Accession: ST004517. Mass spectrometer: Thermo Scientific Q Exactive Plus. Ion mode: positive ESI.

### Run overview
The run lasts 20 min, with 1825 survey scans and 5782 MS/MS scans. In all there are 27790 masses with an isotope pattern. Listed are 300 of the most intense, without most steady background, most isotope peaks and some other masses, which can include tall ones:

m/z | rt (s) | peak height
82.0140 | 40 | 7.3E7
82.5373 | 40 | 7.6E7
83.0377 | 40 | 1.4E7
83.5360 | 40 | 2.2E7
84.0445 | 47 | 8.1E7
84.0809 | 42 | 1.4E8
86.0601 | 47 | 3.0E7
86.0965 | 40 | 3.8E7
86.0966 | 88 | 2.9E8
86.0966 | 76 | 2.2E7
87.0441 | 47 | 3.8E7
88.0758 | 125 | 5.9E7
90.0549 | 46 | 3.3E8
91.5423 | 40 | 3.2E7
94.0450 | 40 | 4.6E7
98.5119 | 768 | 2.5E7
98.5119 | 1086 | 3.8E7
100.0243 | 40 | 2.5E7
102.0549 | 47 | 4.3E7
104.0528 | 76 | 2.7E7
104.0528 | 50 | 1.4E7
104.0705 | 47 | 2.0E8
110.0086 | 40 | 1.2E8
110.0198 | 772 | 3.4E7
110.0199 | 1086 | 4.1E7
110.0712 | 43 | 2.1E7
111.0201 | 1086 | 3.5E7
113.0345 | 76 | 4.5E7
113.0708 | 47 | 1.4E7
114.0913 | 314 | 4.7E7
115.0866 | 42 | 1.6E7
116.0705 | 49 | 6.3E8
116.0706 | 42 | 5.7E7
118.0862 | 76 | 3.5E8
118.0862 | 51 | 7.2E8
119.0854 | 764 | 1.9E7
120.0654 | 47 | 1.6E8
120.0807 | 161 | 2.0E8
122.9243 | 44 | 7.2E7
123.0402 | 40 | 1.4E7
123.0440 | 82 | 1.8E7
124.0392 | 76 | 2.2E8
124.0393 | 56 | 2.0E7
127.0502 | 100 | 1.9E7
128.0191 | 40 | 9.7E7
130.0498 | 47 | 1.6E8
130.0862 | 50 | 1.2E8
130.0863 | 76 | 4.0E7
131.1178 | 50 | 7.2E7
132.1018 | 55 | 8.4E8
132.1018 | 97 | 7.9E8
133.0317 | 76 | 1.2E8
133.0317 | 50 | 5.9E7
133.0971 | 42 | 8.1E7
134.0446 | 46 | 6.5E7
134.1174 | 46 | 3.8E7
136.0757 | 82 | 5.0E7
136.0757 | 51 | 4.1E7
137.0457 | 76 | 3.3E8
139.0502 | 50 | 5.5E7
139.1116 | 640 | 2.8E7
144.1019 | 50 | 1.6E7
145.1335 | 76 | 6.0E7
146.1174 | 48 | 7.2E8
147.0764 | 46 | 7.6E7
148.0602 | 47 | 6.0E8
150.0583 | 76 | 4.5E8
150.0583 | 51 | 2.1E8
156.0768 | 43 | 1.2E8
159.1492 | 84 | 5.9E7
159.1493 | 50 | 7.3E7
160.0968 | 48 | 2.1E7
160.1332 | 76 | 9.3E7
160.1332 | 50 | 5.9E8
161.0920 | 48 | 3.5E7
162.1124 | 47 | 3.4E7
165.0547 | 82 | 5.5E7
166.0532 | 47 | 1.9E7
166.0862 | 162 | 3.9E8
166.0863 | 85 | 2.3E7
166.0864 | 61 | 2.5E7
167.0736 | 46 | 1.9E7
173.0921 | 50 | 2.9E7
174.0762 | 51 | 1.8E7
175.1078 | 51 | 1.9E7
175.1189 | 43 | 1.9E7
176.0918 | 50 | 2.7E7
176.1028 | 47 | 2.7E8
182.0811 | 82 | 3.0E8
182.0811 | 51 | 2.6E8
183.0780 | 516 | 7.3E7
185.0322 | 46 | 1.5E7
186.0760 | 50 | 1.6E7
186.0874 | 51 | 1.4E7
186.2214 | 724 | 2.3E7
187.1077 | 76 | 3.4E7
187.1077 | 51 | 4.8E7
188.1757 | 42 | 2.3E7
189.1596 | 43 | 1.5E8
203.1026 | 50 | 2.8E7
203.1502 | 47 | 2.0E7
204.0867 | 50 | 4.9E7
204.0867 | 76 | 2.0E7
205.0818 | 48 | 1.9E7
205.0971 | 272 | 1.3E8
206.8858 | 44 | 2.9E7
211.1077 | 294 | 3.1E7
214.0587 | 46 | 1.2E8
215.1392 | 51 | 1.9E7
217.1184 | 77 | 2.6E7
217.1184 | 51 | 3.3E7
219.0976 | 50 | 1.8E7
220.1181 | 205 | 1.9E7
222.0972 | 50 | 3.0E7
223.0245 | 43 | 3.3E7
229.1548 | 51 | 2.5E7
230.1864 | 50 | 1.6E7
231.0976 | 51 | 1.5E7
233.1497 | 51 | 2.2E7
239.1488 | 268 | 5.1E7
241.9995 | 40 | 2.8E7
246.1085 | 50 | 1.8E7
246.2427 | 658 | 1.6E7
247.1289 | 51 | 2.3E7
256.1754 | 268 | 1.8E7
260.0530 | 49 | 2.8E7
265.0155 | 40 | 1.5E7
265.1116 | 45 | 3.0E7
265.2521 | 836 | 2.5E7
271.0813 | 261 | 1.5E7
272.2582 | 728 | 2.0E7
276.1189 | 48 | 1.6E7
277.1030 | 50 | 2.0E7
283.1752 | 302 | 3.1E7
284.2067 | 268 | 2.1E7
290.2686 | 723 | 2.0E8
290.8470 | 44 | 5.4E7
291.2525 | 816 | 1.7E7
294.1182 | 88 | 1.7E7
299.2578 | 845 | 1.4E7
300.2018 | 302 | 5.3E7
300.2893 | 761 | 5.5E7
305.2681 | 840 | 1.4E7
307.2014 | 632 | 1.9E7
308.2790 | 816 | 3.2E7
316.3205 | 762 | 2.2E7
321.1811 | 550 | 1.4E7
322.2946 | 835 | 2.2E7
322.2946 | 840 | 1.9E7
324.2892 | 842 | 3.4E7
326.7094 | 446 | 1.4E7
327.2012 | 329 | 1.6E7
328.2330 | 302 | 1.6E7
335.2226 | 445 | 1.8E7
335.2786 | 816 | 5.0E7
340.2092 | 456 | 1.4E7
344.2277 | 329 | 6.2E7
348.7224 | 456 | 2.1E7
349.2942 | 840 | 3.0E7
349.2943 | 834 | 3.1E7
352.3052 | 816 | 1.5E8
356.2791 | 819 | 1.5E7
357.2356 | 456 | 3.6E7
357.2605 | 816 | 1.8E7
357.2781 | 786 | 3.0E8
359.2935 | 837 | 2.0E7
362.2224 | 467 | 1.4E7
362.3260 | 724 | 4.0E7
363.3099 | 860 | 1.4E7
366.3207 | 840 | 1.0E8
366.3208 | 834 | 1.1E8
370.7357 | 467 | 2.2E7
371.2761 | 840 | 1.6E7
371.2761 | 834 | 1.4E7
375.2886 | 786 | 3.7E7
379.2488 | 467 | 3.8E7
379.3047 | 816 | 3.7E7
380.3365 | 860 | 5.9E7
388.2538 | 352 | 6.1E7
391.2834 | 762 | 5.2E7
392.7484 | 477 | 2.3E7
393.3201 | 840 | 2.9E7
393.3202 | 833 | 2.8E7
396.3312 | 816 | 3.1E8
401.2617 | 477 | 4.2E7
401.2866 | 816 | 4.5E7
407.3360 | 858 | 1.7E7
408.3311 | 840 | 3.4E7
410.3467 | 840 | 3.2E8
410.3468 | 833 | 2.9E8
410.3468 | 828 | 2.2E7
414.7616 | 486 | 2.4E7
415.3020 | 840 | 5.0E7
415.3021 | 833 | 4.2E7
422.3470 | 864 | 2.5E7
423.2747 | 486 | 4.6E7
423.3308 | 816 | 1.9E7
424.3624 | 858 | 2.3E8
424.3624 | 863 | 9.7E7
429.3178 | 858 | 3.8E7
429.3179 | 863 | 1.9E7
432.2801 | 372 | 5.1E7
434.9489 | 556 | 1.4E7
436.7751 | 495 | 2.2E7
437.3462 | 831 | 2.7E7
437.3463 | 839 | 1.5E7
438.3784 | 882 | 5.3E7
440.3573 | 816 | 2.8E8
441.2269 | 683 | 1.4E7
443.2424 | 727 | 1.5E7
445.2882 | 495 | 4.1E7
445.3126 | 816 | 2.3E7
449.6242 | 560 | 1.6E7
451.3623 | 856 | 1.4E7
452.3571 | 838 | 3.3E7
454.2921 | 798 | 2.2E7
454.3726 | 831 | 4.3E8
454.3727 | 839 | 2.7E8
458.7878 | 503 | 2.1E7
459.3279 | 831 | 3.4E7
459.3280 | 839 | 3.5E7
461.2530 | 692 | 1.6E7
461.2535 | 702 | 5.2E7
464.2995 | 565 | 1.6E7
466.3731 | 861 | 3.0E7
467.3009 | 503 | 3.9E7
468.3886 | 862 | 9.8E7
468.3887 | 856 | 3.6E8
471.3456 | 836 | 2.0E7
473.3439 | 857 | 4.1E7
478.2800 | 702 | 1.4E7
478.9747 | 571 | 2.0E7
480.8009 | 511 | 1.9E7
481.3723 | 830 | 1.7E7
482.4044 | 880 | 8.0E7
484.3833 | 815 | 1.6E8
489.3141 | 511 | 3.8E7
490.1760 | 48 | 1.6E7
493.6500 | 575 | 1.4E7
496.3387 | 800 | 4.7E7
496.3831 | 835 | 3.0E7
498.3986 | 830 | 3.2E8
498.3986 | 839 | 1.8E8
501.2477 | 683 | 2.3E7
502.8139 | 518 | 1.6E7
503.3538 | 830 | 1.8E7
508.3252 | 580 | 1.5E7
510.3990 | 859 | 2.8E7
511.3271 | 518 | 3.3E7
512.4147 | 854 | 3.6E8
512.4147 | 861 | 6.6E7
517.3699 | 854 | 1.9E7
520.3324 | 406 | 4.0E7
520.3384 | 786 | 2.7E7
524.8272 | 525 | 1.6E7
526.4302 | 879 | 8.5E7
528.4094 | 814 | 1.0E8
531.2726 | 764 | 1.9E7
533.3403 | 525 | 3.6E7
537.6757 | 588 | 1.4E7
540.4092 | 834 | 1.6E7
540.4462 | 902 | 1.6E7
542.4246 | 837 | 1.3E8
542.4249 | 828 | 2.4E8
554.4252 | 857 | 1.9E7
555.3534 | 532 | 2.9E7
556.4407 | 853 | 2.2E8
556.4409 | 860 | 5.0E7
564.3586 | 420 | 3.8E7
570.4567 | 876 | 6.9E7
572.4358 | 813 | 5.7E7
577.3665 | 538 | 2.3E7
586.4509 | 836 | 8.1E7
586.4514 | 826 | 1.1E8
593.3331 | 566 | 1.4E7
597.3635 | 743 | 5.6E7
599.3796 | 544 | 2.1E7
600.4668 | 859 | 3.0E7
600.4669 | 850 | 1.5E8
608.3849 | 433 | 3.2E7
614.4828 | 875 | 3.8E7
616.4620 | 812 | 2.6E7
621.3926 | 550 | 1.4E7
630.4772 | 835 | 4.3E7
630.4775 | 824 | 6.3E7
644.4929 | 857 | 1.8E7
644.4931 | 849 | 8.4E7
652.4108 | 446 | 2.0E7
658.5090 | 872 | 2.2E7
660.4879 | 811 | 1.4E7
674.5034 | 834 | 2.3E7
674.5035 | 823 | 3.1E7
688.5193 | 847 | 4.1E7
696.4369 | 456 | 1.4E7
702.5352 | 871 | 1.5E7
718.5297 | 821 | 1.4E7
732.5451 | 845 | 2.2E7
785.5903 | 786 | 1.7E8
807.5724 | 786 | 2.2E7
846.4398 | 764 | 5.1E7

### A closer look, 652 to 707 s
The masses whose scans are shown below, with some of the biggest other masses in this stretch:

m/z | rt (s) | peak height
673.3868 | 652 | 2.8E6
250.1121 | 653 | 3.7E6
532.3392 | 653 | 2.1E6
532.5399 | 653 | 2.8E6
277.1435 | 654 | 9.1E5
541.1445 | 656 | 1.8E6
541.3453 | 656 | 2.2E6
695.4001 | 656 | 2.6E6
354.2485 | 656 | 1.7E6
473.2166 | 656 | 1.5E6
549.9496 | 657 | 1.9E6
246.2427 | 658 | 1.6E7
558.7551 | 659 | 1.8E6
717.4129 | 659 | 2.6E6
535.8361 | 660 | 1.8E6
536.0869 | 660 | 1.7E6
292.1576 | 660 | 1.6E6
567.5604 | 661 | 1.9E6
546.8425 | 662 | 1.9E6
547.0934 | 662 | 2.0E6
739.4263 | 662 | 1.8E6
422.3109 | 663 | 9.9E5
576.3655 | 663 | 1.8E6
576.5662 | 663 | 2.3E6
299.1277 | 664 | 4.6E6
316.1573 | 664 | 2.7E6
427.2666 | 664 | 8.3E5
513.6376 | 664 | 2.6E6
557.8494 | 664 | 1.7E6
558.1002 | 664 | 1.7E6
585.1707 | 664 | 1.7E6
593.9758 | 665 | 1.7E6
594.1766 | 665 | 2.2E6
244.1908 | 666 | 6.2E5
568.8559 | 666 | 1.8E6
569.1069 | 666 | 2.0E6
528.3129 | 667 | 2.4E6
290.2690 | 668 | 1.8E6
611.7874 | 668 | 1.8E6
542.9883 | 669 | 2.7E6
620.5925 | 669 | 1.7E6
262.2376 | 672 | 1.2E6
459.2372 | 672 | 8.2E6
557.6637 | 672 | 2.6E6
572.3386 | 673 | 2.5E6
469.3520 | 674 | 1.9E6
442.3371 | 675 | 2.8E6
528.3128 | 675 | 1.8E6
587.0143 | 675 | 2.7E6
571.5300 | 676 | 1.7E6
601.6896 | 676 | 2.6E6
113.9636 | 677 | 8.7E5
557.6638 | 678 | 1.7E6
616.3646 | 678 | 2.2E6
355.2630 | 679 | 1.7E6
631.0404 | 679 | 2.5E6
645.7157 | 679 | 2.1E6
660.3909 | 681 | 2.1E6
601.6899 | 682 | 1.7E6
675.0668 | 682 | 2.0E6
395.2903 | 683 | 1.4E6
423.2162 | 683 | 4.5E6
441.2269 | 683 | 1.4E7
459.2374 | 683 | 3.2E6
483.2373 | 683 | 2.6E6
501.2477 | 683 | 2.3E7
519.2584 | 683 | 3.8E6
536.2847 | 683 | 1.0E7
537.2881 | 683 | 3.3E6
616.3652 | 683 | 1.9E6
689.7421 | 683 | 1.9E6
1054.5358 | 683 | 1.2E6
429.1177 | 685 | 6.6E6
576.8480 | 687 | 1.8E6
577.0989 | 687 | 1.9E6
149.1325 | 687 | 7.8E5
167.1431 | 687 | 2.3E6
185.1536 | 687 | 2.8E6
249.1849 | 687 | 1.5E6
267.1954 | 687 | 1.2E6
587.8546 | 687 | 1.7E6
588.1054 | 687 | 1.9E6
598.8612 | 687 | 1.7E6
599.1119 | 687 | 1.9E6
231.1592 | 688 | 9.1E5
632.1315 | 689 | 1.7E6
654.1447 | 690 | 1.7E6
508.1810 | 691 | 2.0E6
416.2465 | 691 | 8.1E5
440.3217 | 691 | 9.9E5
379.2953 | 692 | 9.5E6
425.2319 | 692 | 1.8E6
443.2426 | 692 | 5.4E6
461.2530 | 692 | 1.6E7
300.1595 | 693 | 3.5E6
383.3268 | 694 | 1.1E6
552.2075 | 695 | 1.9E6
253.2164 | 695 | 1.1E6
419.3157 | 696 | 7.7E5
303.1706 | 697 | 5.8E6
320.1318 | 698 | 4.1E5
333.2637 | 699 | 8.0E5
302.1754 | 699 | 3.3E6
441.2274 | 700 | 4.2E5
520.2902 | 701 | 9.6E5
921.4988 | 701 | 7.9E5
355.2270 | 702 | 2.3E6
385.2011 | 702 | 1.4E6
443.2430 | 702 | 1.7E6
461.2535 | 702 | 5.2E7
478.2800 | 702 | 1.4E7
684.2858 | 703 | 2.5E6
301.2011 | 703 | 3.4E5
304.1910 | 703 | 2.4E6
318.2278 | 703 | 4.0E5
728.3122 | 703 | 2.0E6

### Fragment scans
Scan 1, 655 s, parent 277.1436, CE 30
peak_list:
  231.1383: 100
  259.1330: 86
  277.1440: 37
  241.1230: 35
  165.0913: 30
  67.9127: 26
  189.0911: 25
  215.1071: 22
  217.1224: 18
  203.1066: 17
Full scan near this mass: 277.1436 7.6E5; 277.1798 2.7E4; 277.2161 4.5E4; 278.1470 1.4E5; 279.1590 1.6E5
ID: Peaks explained: 259.1330 C16H19O3+, 241.1230 C16H17O2+, 231.1383 C15H19O2+. Likely formula C16H20O4 ([M+H]+, ion C16H21O4+). Estimated probability 0.83.
Candidates, with the chance of each:
CC1=C(C)C(=O)C(CCC2(C)CCC(=O)O2)=C(C)C1=O as [M+H]+, p=0.21
CC(=CCC1=C(C)C(=O)C(C)=C(C)C1=O)CCC(=O)O as [M+H]+, p=0.16
Tocopheronic acid, CC1=C(C)C(=O)C(CCC(C)(O)CCC(=O)O)=C(C)C1=O as [M+H-H2O]+, p=0.07
none of these, p=0.56

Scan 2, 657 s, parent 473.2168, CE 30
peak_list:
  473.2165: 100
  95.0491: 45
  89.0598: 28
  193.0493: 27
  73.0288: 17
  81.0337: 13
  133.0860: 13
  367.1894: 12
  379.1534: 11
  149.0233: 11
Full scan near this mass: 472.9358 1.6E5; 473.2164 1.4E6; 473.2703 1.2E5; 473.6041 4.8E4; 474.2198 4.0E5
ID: Assigned product ions: 193.0493 C10H9O4+, 95.0491 C6H7O+, 89.0598 C4H9O2+. Ion formula probably C26H33O8+. Estimated probability 0.84.
Candidates for C26H32O8 [M+H]+, with the chance of each:
deoxylimonoic acid, CC1=C2CC(=O)OC(c3ccoc3)C2(C)CCC1C12COC(=O)CC1OC(C)(C)C2CC(=O)O, p=0.22
none of these, p=0.78

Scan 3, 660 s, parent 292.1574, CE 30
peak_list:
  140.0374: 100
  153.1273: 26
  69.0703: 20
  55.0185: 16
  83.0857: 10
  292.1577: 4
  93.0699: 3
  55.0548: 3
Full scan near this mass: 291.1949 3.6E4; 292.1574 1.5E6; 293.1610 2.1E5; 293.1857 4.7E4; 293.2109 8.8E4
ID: Fragments: 153.1273 C10H17O+, 140.0374 C3H10NO3S+, 69.0703 C5H9+. Likely formula C13H25NO4S ([M+H]+, ion C13H26NO4S+). Estimated probability 0.96.
Candidates for C13H25NO4S [M+H]+, with the chance of each:
2-[[(E)-dec-2-enoyl]-methylamino]ethanesulfonic acid, CCCCCCCC=CC(=O)N(C)CCS(=O)(=O)O, p=0.33
none of these, p=0.67

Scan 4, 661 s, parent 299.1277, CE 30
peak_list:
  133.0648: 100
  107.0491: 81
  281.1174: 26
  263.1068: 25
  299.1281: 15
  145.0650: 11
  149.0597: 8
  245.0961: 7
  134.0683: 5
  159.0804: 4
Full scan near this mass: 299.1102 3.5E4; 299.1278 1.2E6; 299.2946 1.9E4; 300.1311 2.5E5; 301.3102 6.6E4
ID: [M+H]+, C18H18O4, O=C1OCC(Cc2cccc(O)c2)C1Cc1cccc(O)c1, Enterolactone [level 2]

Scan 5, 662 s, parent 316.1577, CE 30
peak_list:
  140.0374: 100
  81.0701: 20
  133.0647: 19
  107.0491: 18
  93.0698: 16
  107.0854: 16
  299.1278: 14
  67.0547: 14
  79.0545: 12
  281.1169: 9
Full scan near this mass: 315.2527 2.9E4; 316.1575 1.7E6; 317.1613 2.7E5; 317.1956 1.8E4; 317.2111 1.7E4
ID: Assigned product ions: 140.0374 C3H10NO3S+, 81.0701 C6H9+. Ion formula probably C15H26NO4S+. Estimated probability 0.83.

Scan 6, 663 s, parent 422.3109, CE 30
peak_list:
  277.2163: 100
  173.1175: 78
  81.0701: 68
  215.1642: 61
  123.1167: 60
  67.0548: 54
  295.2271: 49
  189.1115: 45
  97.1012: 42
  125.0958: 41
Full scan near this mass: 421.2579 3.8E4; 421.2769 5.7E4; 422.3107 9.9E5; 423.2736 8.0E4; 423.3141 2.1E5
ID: Fragments: 277.2163 C18H29O2+, 215.1642 C12H23O3+, 173.1175 C9H17O3+, 123.1167 C9H15+, 81.0701 C6H9+, 67.0548 C5H7+. Probably MG 18:1;O3, C21H40O7, as [M+NH4]+. Estimated probability 0.82.

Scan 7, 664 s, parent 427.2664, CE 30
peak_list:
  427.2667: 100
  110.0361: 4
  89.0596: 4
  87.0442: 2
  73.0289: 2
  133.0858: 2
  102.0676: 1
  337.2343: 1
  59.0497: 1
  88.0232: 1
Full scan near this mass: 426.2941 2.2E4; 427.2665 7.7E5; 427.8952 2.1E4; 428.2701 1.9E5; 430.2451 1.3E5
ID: Appears at about the same time as scan 6, and the two masses fit one molecule, C21H40O7, as [M+NH4]+ there and [M+Na]+ here. Probably MG 18:1;O3, C21H40O7, as [M+Na]+. This ion alone may not settle the call. Estimated probability 0.78.

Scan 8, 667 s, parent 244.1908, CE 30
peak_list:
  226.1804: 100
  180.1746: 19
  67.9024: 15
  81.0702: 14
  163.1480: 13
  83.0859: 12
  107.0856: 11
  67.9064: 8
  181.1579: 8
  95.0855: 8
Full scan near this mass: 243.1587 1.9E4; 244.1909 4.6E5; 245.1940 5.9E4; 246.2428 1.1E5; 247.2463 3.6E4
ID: Fragments: 226.1804 C13H24NO2+, 180.1746 C12H22N+, 81.0702 C6H9+. Likely formula C13H25NO3 ([M+H]+, ion C13H26NO3+). Estimated probability 0.96.
Candidates for C13H25NO3 [M+H]+, with the chance of each:
13-amino-13-oxotridecanoic acid, NC(=O)CCCCCCCCCCCC(=O)O (in silico), p=0.21
none of these, p=0.79

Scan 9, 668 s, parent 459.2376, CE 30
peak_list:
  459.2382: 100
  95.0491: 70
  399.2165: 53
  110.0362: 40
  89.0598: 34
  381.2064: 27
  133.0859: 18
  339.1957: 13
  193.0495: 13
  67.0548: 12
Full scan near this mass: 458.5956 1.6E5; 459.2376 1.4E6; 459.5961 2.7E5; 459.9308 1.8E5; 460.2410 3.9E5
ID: Assigned ions: 399.2165 C24H31O5+, 381.2064 C24H29O4+, 339.1957 C22H27O3+, 193.0495 C10H9O4+, 95.0491 C6H7O+, 67.0548 C5H7+. Composition C26H35O7+; not identified further. Estimated probability 1.00.

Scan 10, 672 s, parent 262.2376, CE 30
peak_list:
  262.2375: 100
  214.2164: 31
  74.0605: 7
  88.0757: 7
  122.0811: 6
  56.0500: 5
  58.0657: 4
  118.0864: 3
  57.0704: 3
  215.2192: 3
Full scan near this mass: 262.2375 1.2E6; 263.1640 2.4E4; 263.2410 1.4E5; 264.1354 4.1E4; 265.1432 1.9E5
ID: Fragment formulas: 214.2164 C13H28NO+, 122.0811 C4H12NO3+, 88.0757 C4H10NO+, 74.0605 C3H8NO+, 58.0657 C3H8N+, 56.0500 C3H6N+. Composition C14H32NO3+; not identified further. Estimated probability 0.98.

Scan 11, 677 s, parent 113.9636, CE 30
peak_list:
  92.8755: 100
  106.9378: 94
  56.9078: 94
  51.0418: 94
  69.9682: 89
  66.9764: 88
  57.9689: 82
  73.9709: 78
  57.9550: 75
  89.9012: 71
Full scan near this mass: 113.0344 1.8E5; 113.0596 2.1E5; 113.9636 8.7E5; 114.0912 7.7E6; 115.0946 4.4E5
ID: Likely inorganic or metal-containing ion. Estimated probability 0.65. The spectrum may be mixed.

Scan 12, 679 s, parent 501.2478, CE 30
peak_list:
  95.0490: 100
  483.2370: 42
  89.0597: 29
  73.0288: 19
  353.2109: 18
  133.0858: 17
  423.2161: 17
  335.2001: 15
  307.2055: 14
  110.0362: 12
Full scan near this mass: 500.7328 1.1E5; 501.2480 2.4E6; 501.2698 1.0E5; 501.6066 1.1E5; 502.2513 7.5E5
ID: Assigned ions: 483.2370 C28H35O7+, 95.0490 C6H7O+. Composition C28H37O8+; not identified further. Estimated probability 0.99.

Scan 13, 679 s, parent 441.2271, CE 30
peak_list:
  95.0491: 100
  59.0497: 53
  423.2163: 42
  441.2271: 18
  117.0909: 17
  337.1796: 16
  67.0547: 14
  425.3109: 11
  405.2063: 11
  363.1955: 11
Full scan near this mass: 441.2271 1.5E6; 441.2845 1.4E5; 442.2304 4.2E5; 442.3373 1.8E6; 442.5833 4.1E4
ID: Fragments: 423.2163 C26H31O5+, 337.1796 C22H25O3+, 117.0909 C6H13O2+, 95.0491 C6H7O+, 67.0547 C5H7+, 59.0497 C3H7O+. Composition C26H33O6+; not identified further. Estimated probability 0.98.

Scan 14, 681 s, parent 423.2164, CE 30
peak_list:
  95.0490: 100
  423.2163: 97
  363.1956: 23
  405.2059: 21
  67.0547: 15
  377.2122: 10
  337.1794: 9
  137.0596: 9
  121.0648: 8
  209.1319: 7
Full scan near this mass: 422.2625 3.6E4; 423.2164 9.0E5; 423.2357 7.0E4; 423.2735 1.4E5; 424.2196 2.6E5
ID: Appears at about the same time as scan 12, which has this ion among its fragments, so it may be a piece formed before the scan. Without that clue: Assigned ions: 405.2059 C26H29O4+, 363.1956 C24H27O3+, 95.0490 C6H7O+. Composition C26H31O5+; not identified further. Estimated probability 0.97.

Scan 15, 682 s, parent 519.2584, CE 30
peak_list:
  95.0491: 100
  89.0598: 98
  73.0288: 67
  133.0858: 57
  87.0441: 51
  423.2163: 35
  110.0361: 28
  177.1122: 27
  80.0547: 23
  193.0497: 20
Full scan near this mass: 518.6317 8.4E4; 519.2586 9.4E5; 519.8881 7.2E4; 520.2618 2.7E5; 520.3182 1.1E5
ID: Fragments: 95.0491 C6H7O+, 89.0598 C4H9O2+. Likely formula C28H38O9 ([M+H]+, ion C28H39O9+). Estimated probability 0.81.

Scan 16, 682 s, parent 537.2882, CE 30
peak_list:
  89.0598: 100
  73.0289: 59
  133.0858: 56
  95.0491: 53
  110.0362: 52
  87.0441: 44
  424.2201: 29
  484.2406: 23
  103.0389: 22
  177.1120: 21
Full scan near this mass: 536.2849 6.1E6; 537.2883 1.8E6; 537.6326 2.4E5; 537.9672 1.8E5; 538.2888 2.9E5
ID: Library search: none. No confident formula. Small ions: 103.0389 C4H7O3+, 95.0491 C6H7O+, 89.0598 C4H9O2+, 87.0441 C4H7O2+, 73.0289 C3H5O2+. Possible markers: 89.0598 (polyethylene glycol unit).

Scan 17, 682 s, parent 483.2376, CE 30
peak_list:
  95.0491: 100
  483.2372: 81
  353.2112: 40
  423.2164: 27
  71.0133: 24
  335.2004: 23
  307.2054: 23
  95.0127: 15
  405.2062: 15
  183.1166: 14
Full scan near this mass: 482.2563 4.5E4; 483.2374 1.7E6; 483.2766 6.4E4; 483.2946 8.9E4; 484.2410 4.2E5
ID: Elutes with scan 15, and the two masses fit one molecule, C28H38O9, as [M+H]+ there and [M+H-2H2O]+ here. The ion is then C28H35O7+.

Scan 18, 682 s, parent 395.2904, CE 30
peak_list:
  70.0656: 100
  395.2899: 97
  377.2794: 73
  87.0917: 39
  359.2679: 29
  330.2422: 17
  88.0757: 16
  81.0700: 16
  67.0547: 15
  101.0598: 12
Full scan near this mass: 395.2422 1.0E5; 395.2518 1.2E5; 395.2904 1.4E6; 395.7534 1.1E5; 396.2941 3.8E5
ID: Fragment formulas: 377.2794 C22H37N2O3+, 70.0656 C4H8N+. Likely formula C22H38N2O4 ([M+H]+, ion C22H39N2O4+). Estimated probability 0.82.

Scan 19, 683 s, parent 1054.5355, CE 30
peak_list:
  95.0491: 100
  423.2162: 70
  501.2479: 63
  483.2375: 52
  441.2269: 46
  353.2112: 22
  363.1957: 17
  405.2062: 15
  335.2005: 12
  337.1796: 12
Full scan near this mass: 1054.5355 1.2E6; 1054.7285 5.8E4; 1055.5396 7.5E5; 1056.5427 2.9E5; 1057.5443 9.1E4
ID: Elutes with scan 15, and together they fit one molecule, C28H38O9, as [M+H]+ there and [2M+NH4]+ here. Going by this scan only: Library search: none. No confident formula. Small ions: 95.0491 C6H7O+.

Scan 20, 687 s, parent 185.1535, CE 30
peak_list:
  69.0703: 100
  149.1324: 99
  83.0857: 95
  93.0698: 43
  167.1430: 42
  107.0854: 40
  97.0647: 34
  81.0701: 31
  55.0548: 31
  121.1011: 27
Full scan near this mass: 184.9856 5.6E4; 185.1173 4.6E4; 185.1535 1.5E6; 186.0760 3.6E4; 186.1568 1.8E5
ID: Fragments: 149.1324 C11H17+, 93.0698 C7H9+, 83.0857 C6H11+, 69.0703 C5H9+. [M+H]+ of C11H20O2; probably delta-Undecalactone, CCCCCCC1CCCC(=O)O1 or a near isomer. Estimated probability 0.80.
Candidates, with the chance of each:
delta-Undecalactone, CCCCCCC1CCCC(=O)O1 as [M+H]+, p=0.24
11-hydroxyundecanoic acid, O=C(O)CCCCCCCCCCO as [M+H-H2O]+, p=0.06
CCCCCCC1(C)CCC(=O)O1 as [M+H]+, p=0.04
none of these, p=0.66

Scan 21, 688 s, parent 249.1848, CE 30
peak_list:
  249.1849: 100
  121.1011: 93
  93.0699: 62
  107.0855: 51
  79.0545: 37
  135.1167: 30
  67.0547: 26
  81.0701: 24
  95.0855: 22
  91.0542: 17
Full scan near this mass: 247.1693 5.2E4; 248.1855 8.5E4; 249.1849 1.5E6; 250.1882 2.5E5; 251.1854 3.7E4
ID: Fragment formulas: 121.1011 C9H13+, 107.0855 C8H11+, 93.0699 C7H9+, 79.0545 C6H7+. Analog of FA 18:4; mass difference -28.0313, -C2H4. Ion C16H25O2+, neutral C16H24O2. Most simply C2H4 fewer (chain two carbons shorter), position undetermined. The formula is firmer than the structure.

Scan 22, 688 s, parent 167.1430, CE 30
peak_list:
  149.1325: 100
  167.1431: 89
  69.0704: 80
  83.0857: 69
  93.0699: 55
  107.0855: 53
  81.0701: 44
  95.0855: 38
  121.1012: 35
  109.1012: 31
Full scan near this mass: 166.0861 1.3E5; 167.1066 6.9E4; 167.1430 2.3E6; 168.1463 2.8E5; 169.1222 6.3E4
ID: Comes out with scan 20, and together they fit one molecule, C11H20O2, as [M+H]+ there and [M+H-H2O]+ here. The ion is then C11H19O+.

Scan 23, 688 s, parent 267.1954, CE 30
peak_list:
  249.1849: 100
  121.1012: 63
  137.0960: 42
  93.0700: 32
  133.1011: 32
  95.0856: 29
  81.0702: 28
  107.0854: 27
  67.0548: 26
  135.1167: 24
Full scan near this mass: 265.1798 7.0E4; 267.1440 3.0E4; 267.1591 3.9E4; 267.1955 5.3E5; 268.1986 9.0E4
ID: Assigned ions: 249.1849 C16H25O2+, 137.0960 C9H13O+, 121.1012 C9H13+, 95.0856 C7H11+, 93.0700 C7H9+, 81.0702 C6H9+. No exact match. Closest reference: FA 18:2;O3 ([M+H-2H2O]+ 293.2111), shifted by -26.0157 (-C2H2). Ion formula C16H27O3+. The formula is firmer than the structure.

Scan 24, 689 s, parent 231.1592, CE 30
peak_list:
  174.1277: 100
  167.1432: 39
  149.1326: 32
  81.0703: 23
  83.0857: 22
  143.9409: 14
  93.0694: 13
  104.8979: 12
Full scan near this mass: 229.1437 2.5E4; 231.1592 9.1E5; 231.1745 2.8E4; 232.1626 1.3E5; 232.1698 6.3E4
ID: Assigned product ions: 167.1432 C11H19O+, 149.1326 C11H17+, 93.0694 C7H9+, 83.0857 C6H11+, 81.0703 C6H9+. Likely formula C12H22O4 ([M+H]+, ion C12H23O4+). Estimated probability 0.70.
Candidates for C12H22O4 [M+H]+, with the chance of each:
Dodecanedioic acid, O=C(O)CCCCCCCCCCC(=O)O, p=0.33
none of these, p=0.67

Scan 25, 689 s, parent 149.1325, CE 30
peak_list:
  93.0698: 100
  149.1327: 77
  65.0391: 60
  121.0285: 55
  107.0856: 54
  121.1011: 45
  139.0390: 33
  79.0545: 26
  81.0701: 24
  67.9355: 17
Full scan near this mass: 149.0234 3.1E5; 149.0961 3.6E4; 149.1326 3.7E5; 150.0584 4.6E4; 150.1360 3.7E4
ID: Comes out with scan 20, and the two masses fit one molecule, C11H20O2, as [M+H]+ there and [M+H-2H2O]+ here. That would make the ion C11H17+.

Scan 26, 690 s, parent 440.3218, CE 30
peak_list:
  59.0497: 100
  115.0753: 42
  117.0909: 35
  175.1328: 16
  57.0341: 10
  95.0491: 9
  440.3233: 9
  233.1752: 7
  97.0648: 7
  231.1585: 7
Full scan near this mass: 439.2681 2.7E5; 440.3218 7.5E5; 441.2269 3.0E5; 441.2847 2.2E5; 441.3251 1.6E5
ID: Assigned product ions: 175.1328 C9H19O3+, 117.0909 C6H13O2+, 115.0753 C6H11O2+, 95.0491 C6H7O+, 59.0497 C3H7O+, 57.0341 C3H5O+. Likely formula C21H42O8 ([M+NH4]+, ion C21H46NO8+). Estimated probability 0.96. Likely class: Organooxygen compounds.
Candidates for C21H42O8 [M+NH4]+, with the chance of each:
CC(O)COC(C)COC(C)COC(C)COC(C)COC(C)COCC1CO1 (in silico), p=0.10
CC(=O)COC(C)COC(C)COC(C)COC(C)COC(C)COC(C)CO (in silico), p=0.03
none of these, p=0.87

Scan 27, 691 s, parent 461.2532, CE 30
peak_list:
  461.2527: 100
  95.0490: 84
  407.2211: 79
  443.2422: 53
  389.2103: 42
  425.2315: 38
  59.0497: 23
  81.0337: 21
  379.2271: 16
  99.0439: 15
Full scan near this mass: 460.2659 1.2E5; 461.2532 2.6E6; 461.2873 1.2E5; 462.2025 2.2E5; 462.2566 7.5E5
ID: Fragment formulas: 407.2211 C26H31O4+, 95.0490 C6H7O+. Composition C26H37O7+; not identified further. Estimated probability 0.99.

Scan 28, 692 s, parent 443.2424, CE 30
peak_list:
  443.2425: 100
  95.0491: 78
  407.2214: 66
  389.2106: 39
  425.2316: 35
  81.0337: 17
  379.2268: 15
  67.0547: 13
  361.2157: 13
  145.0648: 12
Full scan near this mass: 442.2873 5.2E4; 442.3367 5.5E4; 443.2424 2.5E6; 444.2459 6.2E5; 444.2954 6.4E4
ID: Appears at about the same time as scan 27, and together they fit one molecule, C26H36O7, as [M+H]+ there and [M+H-H2O]+ here. That would make the ion C26H35O6+.

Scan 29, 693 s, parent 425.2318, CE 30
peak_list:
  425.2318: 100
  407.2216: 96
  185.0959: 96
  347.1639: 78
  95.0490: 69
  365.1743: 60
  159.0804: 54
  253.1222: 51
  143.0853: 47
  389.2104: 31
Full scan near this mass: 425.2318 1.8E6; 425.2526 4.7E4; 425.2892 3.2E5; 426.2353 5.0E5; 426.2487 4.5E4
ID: Comes out with scan 27, and the two masses fit one molecule, C26H36O7, as [M+H]+ there and [M+H-2H2O]+ here. That would make the ion C26H33O5+.

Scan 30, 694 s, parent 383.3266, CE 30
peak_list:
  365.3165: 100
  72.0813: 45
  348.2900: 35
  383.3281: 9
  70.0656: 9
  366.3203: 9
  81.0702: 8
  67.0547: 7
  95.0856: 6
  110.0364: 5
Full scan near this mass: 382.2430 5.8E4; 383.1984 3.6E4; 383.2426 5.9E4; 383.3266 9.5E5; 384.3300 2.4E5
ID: Assigned ions: 365.3165 C22H41N2O2+, 72.0813 C4H10N+. Likely formula C22H42N2O3 ([M+H]+, ion C22H43N2O3+). Estimated probability 0.98.

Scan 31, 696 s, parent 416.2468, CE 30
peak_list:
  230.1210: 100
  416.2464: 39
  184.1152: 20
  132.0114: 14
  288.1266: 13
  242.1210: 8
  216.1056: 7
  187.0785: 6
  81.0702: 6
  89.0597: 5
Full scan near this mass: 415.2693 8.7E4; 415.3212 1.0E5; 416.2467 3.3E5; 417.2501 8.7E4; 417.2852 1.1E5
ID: Fragment formulas: 288.1266 C13H22NO4S+, 242.1210 C12H20NO2S+, 230.1210 C11H20NO2S+, 216.1056 C10H18NO2S+, 184.1152 C10H18NS+, 132.0114 C4H6NO2S+. Level 4: C21H37NO5S | [M+H]+.

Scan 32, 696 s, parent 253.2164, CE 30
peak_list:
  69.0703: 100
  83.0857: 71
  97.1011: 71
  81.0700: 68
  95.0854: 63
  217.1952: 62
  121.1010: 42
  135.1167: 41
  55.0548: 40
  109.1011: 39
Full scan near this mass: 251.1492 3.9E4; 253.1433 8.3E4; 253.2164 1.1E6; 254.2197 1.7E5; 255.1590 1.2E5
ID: Assigned product ions: 217.1952 C16H25+, 97.1011 C7H13+, 95.0854 C7H11+, 83.0857 C6H11+, 81.0700 C6H9+, 69.0703 C5H9+. Composition C16H29O2+; not identified further. Estimated probability 1.00.

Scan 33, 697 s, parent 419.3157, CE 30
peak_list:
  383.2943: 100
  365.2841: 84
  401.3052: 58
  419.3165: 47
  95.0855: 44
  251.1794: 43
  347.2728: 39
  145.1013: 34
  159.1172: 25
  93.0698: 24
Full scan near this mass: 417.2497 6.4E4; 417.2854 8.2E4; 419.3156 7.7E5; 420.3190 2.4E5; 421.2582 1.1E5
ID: Peaks explained: 383.2943 C26H39O2+, 365.2841 C26H37O+. Composition C26H43O4+; not identified further. Estimated probability 0.98. Likely class: Steroids and steroid derivatives.

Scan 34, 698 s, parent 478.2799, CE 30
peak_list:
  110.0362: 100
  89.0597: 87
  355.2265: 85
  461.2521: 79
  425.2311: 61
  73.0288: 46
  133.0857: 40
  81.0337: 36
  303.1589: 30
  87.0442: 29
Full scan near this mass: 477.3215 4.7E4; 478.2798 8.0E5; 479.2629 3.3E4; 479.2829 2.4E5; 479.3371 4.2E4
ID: Likely formula C26H36O7 ([M+NH4]+, ion C26H40NO7+). This ion alone may not settle the call. Estimated probability 0.80.

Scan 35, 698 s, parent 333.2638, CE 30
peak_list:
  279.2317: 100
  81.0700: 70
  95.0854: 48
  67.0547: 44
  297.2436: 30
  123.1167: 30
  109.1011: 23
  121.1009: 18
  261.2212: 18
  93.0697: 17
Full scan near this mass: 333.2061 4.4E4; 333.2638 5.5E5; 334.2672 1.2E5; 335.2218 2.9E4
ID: Fragments: 297.2436 C18H33O3+, 279.2317 C18H31O2+, 123.1167 C9H15+, 95.0854 C7H11+, 81.0700 C6H9+, 67.0547 C5H7+. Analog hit: 13,14-dihydro Prostaglandin F1-alpha | CCCCCC(O)CCC1C(O)CC(O)C1CCCCCCC(=O)O | [M+H]+ | delta -26.0157 | -C2H2. Ion C18H37O5+, neutral C18H36O5. Reads as C2H2 fewer. The scaffold is a hypothesis.

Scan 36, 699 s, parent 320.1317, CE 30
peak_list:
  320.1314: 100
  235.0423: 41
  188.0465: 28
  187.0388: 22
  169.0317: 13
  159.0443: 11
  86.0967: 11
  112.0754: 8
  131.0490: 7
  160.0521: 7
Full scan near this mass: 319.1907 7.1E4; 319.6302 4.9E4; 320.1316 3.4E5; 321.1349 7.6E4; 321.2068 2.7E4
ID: Assigned product ions: 235.0423 C12H11O3S+, 187.0388 C11H7O3+, 169.0317 C8H9O2S+, 159.0443 C10H7O2+, 112.0754 C6H10NO+, 86.0967 C5H12N+. Likely formula C17H21NO3S ([M+H]+, ion C17H22NO3S+). Estimated probability 0.95.

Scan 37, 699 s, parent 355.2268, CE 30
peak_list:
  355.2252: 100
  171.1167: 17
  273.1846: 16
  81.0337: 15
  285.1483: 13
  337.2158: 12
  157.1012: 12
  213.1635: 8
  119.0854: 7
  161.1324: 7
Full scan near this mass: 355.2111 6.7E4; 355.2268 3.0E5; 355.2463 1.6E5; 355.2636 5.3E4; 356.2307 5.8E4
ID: Elutes with scan 34, whose fragments include this mass, so it may be a piece broken off in the ion source. Going by this scan only: Fragments: 337.2158 C23H29O2+, 285.1483 C18H21O3+, 273.1846 C18H25O2+, 171.1167 C13H15+, 157.1012 C12H13+, 81.0337 C5H5O+. Composition C23H31O3+; not identified further. Estimated probability 0.98.

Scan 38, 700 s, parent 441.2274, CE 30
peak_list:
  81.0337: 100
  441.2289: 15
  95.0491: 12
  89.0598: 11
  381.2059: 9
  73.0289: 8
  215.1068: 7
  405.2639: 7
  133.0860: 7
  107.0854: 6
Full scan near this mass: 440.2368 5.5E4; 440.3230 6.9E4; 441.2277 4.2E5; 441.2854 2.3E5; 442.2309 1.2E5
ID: Peaks explained: 381.2059 C24H29O4+, 95.0491 C6H7O+, 81.0337 C5H5O+, 73.0289 C3H5O2+. Composition C26H33O6+; not identified further. Estimated probability 0.97.

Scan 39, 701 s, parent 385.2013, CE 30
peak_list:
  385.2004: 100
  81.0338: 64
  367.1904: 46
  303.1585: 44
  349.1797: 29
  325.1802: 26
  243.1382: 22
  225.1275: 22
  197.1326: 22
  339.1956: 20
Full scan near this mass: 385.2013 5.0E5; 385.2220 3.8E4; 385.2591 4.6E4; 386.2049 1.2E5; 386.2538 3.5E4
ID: Fragment formulas: 367.1904 C23H27O4+, 303.1585 C18H23O4+, 81.0338 C5H5O+. Composition C23H29O5+; not identified further. Estimated probability 0.97.

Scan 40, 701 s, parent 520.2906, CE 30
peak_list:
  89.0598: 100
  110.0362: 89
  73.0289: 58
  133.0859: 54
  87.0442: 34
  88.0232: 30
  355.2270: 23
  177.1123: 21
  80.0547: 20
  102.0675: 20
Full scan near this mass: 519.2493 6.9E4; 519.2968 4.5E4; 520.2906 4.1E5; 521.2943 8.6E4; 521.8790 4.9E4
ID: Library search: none. Tentative formulas, best first: C28H42NO8+, score 0.65. Under C28H42NO8+: fragments: 355.2270 C23H31O3+, 87.0442 C4H7O2+, 73.0289 C3H5O2+.

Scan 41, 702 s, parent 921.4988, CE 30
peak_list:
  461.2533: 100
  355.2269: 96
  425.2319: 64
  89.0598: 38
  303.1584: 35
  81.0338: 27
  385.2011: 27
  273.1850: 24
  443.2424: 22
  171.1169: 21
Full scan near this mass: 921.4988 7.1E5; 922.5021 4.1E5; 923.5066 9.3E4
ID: Elutes with scan 34, and together they fit one molecule, C26H36O7, as [M+NH4]+ there and [2M+H]+ here. The ion is then C52H73O14+.

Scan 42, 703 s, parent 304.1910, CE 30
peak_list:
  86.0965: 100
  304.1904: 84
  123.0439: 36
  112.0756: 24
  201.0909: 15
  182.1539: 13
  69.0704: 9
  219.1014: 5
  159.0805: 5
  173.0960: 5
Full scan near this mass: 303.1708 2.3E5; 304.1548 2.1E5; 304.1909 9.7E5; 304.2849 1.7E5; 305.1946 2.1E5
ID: Fragment formulas: 201.0909 C13H13O2+, 123.0439 C7H7O2+, 112.0756 C6H10NO+, 86.0965 C5H12N+. Composition C18H26NO3+; not identified further. Estimated probability 1.00.

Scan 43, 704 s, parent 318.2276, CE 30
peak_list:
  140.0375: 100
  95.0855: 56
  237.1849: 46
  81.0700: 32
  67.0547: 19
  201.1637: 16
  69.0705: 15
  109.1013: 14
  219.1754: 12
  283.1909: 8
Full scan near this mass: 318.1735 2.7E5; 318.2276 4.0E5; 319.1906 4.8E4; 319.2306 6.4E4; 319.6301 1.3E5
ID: Likely formula C16H28O5 ([M+NH4]+, ion C16H32NO5+). This scan alone may not settle the call. Estimated probability 0.93.

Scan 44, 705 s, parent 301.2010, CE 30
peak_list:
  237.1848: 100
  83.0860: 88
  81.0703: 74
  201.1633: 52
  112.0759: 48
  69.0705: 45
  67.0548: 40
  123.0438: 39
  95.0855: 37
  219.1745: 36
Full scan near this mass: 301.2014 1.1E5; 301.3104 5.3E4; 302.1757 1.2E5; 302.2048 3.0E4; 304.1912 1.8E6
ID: Appears at about the same time as scan 43, and the two masses fit one molecule, C16H28O5, as [M+NH4]+ there and [M+H]+ here. From this scan alone: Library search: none. No confident formula. Neutral losses: CH2O2 + H2O to 237.1848. Small ions: 112.0759 C6H10NO+, 83.0860 C6H11+, 81.0703 C6H9+, 69.0705 C5H9+, 67.0548 C5H7+.

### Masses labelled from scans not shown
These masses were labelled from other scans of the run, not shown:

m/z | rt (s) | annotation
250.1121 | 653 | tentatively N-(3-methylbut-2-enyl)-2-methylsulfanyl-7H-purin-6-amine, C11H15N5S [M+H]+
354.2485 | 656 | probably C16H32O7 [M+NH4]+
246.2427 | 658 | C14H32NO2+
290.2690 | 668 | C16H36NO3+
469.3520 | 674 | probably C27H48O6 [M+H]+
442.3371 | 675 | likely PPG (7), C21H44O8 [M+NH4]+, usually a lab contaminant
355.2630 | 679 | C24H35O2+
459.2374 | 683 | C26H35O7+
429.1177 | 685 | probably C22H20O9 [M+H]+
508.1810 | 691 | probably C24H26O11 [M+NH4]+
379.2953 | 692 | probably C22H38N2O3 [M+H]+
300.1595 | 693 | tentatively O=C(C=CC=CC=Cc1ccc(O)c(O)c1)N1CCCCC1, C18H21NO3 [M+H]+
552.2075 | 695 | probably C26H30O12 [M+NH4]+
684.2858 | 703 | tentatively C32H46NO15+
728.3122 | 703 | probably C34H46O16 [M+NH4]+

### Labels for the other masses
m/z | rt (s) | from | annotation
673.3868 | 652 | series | probably a PEG-type polymer or detergent, one of a series 44.026 Da apart in neutral mass
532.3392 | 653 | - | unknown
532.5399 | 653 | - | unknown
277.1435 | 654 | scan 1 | probably C16H20O4 [M+H]+
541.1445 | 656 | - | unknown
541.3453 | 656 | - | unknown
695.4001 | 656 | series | probably a PEG-type polymer or detergent, one of a series 44.026 Da apart in neutral mass
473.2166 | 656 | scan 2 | tentatively C26H33O8+
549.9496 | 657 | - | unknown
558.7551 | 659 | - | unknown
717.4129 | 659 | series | probably a PEG-type polymer or detergent, one of a series 44.026 Da apart in neutral mass
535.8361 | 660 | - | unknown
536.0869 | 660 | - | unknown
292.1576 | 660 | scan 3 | probably C13H25NO4S [M+H]+
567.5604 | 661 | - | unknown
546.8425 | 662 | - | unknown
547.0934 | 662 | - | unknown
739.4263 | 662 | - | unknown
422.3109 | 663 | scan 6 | likely MG 18:1;O3, C21H40O7 [M+NH4]+
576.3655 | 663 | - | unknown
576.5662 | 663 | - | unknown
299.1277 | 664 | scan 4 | putatively Enterolactone, C18H18O4 [M+H]+
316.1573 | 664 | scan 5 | tentatively C15H26NO4S+
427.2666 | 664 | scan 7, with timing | probably [M+Na]+ of the molecule that gives 422.3109 (likely MG 18:1;O3)
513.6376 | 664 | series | probably a PEG-type polymer or detergent, one of a series 44.026 Da apart in neutral mass
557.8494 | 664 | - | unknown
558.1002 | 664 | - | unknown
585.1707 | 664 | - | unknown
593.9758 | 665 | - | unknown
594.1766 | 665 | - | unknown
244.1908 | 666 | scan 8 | probably C13H25NO3 [M+H]+
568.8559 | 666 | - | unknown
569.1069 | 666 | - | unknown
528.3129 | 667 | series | probably a PEG-type polymer or detergent, one of a series 44.026 Da apart in neutral mass
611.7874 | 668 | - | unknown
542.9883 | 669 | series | probably a PEG-type polymer or detergent, one of a series 44.026 Da apart in neutral mass
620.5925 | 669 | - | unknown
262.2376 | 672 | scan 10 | C14H32NO3+
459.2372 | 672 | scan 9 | C26H35O7+
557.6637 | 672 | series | probably a PEG-type polymer or detergent, one of a series 44.026 Da apart in neutral mass
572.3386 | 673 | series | probably a PEG-type polymer or detergent, one of a series 44.026 Da apart in neutral mass
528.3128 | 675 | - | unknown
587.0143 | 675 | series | probably a PEG-type polymer or detergent, one of a series 44.026 Da apart in neutral mass
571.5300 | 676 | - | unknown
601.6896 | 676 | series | probably a PEG-type polymer or detergent, one of a series 44.026 Da apart in neutral mass
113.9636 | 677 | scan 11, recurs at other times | probably an inorganic or metal-containing ion (perhaps background, or a peak's tail)
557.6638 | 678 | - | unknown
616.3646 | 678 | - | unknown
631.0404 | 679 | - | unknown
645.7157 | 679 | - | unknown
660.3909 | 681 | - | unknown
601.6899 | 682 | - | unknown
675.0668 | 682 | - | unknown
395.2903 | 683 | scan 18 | probably C22H38N2O4 [M+H]+
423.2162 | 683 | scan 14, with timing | probably [M+H-2H2O]+ of the molecule that gives 459.2374 (C26H34O7)
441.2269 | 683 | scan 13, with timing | probably [M+H-H2O]+ of the molecule that gives 459.2374 (C26H34O7)
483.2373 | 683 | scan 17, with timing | probably [M+H-2H2O]+ of the molecule that gives 519.2584 (C28H38O9)
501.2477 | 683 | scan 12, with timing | probably [M+H-H2O]+ of the molecule that gives 519.2584 (C28H38O9)
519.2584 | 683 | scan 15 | probably C28H38O9 [M+H]+
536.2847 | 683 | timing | probably [M+NH4]+ of the molecule that gives 519.2584 (C28H38O9)
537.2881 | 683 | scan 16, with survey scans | probably an isotope peak of 536.2847
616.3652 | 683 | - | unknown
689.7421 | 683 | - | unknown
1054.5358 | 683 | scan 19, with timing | probably [2M+NH4]+ of the molecule that gives 519.2584 (C28H38O9)
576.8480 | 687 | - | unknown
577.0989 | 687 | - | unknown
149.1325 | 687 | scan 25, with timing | probably [M+H-2H2O]+ of the molecule that gives 185.1536 (likely delta-Undecalactone or an isomer)
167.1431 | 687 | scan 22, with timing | probably [M+H-H2O]+ of the molecule that gives 185.1536 (likely delta-Undecalactone or an isomer)
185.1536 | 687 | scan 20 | likely delta-Undecalactone or an isomer, C11H20O2 [M+H]+
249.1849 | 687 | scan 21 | C16H25O2+
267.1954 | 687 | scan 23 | C16H27O3+
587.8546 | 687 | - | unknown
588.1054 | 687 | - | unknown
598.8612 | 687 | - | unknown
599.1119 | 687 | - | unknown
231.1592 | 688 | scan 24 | probably C12H22O4 [M+H]+
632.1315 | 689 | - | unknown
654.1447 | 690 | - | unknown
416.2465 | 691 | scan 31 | probably C21H37NO5S [M+H]+
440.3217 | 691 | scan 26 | probably C21H42O8 [M+NH4]+
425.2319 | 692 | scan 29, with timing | probably [M+H-2H2O]+ of the molecule that gives 461.2530 (C26H36O7)
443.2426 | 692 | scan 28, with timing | probably [M+H-H2O]+ of the molecule that gives 461.2530 (C26H36O7)
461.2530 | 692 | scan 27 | C26H37O7+, which with 443.2426 and 425.2319 fits [M+H]+ of C26H36O7
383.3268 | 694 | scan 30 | probably C22H42N2O3 [M+H]+
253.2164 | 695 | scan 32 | C16H29O2+
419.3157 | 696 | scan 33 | C26H43O4+
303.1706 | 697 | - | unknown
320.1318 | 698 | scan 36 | probably C17H21NO3S [M+H]+
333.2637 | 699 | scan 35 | probably C18H36O5 [M+H]+
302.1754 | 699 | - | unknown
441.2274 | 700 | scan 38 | C26H33O6+
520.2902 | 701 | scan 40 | unknown
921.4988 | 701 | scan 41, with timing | probably [2M+H]+ of the molecule that gives 478.2800 (C26H36O7)
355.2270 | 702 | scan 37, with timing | C23H31O3+, probably an in-source fragment of the molecule that gives 478.2800 (C26H36O7)
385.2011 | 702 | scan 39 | C23H29O5+
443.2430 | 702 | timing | probably [M+H-H2O]+ of the molecule that gives 478.2800 (C26H36O7)
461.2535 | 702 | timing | probably [M+H]+ of the molecule that gives 478.2800 (C26H36O7)
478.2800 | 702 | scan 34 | probably C26H36O7 [M+NH4]+
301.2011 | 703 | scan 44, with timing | probably [M+H]+ of the molecule that gives 318.2278 (C16H28O5)
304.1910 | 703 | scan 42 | C18H26NO3+
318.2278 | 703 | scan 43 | probably C16H28O5 [M+NH4]+

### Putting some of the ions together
- At 663 s, 2 masses probably come from one molecule, likely MG 18:1;O3 (C21H40O7): 422.3109 [M+NH4]+ and 427.2666 [M+Na]+.
- At 683 s, 5 masses probably come from one molecule, C28H38O9: 519.2584 [M+H]+, 536.2847 [M+NH4]+, 501.2477 [M+H-H2O]+, 483.2373 [M+H-2H2O]+ and 1054.5358 [2M+NH4]+.
- At 683 s, 3 masses probably come from one molecule, C26H34O7: 459.2374 [M+H]+, 441.2269 [M+H-H2O]+ and 423.2162 [M+H-2H2O]+.
- At 687 s, 3 masses probably come from one molecule, likely delta-Undecalactone or an isomer (C11H20O2): 185.1536 [M+H]+, 167.1431 [M+H-H2O]+ and 149.1325 [M+H-2H2O]+.
- At 692 s, 3 masses probably come from one molecule, C26H36O7: 461.2530 [M+H]+, 443.2426 [M+H-H2O]+ and 425.2319 [M+H-2H2O]+.
- At 702 s, 5 masses probably come from one molecule, C26H36O7: 478.2800 [M+NH4]+, 461.2535 [M+H]+, 443.2430 [M+H-H2O]+, 921.4988 [2M+H]+ and 355.2270 fragment.
- At 703 s, 2 masses probably come from one molecule, C16H28O5: 318.2278 [M+NH4]+ and 301.2011 [M+H]+.